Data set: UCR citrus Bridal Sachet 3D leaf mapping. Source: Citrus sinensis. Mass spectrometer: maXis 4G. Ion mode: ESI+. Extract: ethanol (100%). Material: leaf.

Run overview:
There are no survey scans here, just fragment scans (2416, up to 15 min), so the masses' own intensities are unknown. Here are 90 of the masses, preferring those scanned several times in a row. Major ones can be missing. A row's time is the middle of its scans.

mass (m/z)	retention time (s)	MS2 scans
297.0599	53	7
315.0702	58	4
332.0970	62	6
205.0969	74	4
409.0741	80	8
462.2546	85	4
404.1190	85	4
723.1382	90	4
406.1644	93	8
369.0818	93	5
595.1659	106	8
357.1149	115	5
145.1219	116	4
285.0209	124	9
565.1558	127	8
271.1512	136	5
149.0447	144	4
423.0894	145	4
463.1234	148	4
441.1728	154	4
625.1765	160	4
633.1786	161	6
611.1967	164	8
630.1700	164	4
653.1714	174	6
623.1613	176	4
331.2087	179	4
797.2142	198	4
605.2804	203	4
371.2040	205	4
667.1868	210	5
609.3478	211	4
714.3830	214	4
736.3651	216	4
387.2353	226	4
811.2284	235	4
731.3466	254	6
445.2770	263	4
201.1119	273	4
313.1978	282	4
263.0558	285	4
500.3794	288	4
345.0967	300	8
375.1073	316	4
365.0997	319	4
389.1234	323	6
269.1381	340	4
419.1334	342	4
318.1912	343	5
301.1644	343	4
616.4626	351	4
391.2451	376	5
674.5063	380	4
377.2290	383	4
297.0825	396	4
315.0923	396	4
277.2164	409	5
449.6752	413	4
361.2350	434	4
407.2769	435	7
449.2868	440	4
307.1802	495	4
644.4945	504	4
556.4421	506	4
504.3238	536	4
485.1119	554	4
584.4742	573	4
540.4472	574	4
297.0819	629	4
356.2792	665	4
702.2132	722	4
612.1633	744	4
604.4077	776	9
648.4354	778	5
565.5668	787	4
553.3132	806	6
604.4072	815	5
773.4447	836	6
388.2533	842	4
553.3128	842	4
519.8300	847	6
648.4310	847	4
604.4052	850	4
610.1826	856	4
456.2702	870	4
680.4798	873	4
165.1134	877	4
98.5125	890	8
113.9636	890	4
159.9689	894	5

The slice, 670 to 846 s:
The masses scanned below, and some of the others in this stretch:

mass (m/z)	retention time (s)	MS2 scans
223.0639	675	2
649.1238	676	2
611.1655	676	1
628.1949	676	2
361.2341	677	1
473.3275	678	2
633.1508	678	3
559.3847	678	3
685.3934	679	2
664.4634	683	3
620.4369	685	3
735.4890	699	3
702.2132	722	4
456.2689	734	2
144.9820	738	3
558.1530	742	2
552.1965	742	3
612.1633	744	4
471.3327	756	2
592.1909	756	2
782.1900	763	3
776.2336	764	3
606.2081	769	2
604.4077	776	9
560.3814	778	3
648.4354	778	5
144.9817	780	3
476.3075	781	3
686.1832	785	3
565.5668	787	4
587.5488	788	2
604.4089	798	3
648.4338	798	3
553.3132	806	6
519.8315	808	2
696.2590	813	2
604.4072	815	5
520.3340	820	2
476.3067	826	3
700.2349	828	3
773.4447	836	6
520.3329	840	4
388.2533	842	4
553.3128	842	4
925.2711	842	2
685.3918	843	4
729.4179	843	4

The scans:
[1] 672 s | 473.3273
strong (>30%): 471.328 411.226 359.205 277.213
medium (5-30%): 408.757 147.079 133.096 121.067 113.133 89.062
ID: Ion formula probably C26H47O7+. What was isolated is the M+2 isotope of that ion.

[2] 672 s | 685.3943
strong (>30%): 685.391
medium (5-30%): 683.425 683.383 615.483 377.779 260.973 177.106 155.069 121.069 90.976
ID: Ion formula probably C34H62KO11+. Another ion of the same compound would help confirm this.

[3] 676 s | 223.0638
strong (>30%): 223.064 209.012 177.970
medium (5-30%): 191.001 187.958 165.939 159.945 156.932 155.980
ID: Probably not a sample metabolite as such: iron adduct ion, FeC7H19O4+. This scan alone may not settle the call. Estimated probability 0.77.

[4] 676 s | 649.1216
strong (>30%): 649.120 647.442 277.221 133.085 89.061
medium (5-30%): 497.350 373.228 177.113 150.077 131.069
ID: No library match. No formula scored well. By mass alone: 89.061 C4H9O2+.

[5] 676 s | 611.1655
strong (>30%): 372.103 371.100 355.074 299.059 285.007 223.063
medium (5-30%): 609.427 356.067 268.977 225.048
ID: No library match. No formula scored well.

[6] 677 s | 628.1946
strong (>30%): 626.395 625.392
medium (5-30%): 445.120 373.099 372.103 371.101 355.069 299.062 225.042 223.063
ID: Likely siloxane background ion. This scan alone may not settle the call. Estimated probability 0.93.

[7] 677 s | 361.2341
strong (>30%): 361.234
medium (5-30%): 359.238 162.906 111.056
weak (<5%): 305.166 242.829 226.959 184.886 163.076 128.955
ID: Ion formula probably C22H33O4+. This scan alone may not settle the call.

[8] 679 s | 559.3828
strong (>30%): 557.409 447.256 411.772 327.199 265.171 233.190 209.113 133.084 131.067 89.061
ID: Ion formula probably C30H55O9+.

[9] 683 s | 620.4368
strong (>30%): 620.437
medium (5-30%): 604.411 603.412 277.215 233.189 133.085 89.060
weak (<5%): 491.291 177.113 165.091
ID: Tentatively Igepal CA, CC(C)(C)CC(C)(C)c1ccc(OCCOCCOCCOCCOCCOCCOCCOCCOCCO)cc1 (C32H58O10, [M+NH4]+). Estimated probability 0.58. Class: Benzene and substituted derivatives.
Possible structures for C32H58O10 [M+NH4]+ (probability):
  Igepal CA, CC(C)(C)CC(C)(C)c1ccc(OCCOCCOCCOCCOCCOCCOCCOCCOCCO)cc1 (58%)
  CCCCCCCCc1ccc(OCCOCCOCCOCCOCCOCCOCCOCCOCCO)cc1 (13%)
  something else (29%)
Peak assignments:
  89.060 = C4H9O2+
  133.085 = C6H13O3+
  165.091 = C10H13O2+
  177.113 = C8H17O4+
  233.189 = C16H25O+
  277.215 = C18H29O2+
  603.412 = C32H59O10+ (loss of NH3)
  620.437 = C32H62NO10+ (precursor)

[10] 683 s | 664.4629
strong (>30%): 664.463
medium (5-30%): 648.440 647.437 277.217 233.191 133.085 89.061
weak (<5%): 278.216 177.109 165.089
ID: Tentatively Oxtoxynol-10, CC(C)(C)CC(C)(C)c1ccc(OCCOCCOCCOCCOCCOCCOCCOCCOCCOCCO)cc1 (C34H62O11, [M+NH4]+). Estimated probability 0.59. Class: Benzene and substituted derivatives.
Possible structures for C34H62O11 [M+NH4]+ (probability):
  Oxtoxynol-10, CC(C)(C)CC(C)(C)c1ccc(OCCOCCOCCOCCOCCOCCOCCOCCOCCOCCO)cc1 (59%)
  CCCCCCCCc1ccc(OCCOCCOCCOCCOCCOCCOCCOCCOCCOCCO)cc1 (10%)
  CCCCCC(C)(C)c1ccc(OCCOCCOCCOCCOCCOCCOCCOCCOCCOCCO)cc1 (4%)
  something else (27%)
Peak assignments:
  89.061 = C4H9O2+
  133.085 = C6H13O3+
  233.191 = C16H25O+
  277.217 = C18H29O2+
  647.437 = C34H63O11+ (loss of NH3)
  664.463 = C34H66NO11+ (precursor)

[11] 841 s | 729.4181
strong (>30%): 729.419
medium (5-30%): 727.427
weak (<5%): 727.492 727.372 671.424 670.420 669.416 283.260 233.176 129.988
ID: The ion is C36H66KO12+. Another ion of the same compound would help confirm this.

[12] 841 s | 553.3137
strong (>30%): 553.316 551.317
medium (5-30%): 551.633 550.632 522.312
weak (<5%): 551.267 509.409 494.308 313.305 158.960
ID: Ion formula probably C28H50KO8+. Another ion of the same compound would help confirm this.

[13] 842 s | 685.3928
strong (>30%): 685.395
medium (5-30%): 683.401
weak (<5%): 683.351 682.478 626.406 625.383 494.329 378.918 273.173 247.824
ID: The ion is C34H62KO11+. Another ion of the same compound would help confirm this.

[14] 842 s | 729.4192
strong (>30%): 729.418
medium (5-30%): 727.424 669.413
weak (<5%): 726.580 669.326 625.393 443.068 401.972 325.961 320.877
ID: The ion is C36H66KO12+. Another ion of the same compound would help confirm this.

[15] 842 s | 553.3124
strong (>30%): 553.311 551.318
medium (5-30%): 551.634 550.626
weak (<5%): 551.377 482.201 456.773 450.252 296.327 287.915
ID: Ion formula probably C28H50KO8+. Another ion of the same compound would help confirm this.

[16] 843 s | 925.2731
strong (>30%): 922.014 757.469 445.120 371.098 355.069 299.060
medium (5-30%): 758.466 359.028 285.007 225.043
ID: Likely siloxane background ion. This scan alone may not settle the call. Estimated probability 0.93.

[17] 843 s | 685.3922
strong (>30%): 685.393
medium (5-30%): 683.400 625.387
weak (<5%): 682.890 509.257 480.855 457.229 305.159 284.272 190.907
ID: The ion is C34H62KO11+. Another ion of the same compound would help confirm this.

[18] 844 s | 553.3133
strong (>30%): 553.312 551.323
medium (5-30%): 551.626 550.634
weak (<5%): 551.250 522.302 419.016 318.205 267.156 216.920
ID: Ion formula probably C28H50KO8+. Another ion of the same compound would help confirm this.

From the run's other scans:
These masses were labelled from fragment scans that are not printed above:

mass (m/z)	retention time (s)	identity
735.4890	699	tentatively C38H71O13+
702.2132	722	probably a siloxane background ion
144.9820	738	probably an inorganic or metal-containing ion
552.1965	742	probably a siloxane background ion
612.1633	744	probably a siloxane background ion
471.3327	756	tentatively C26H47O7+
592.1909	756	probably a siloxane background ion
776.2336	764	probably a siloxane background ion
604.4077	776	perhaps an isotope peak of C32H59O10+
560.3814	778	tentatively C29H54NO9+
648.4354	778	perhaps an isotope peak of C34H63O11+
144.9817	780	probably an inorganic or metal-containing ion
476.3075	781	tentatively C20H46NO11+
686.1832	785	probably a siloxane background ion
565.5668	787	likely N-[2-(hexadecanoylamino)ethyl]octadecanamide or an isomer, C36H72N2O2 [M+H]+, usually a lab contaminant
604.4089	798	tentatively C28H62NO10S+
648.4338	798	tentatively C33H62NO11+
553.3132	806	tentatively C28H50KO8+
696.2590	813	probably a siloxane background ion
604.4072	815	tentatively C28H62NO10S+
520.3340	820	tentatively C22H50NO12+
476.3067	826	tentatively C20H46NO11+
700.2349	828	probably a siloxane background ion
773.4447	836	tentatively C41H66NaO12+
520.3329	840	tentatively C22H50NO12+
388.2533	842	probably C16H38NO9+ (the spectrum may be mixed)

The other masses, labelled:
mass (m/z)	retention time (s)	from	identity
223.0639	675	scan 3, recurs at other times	probably an iron adduct ion (perhaps background, or a peak's tail)
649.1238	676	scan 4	unassigned
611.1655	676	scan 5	unassigned
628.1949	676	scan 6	probably a siloxane background ion
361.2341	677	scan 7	tentatively C22H33O4+
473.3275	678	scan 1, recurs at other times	perhaps an isotope peak of C26H47O7+ (perhaps background, or a peak's tail)
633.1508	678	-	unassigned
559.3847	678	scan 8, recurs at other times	tentatively C30H55O9+ (perhaps background, or a peak's tail)
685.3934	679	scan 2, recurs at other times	tentatively C34H62KO11+ (perhaps background, or a peak's tail)
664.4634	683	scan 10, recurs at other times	tentatively Oxtoxynol-10, C34H62O11 [M+NH4]+, usually a lab contaminant (perhaps background, or a peak's tail)
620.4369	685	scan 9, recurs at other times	tentatively Igepal CA, C32H58O10 [M+NH4]+, usually a lab contaminant (perhaps background, or a peak's tail)
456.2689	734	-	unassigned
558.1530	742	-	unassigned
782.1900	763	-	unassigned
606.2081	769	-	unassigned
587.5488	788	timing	probably [M+Na]+ of the molecule that gives 565.5668 (likely N-[2-(hexadecanoylamino)ethyl]octadecanamide or an isomer), usually a lab contaminant
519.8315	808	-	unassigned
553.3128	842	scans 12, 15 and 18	tentatively C28H50KO8+
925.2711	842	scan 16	probably a siloxane background ion
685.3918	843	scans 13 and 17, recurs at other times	probably C34H62KO11+ (perhaps background, or a peak's tail)
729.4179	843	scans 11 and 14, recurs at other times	probably C36H66KO12+ (perhaps background, or a peak's tail)

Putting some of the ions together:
- At 787 s, 2 masses probably come from one molecule, likely N-[2-(hexadecanoylamino)ethyl]octadecanamide or an isomer (C36H72N2O2), usually a lab contaminant: 565.5668 [M+H]+ and 587.5488 [M+Na]+.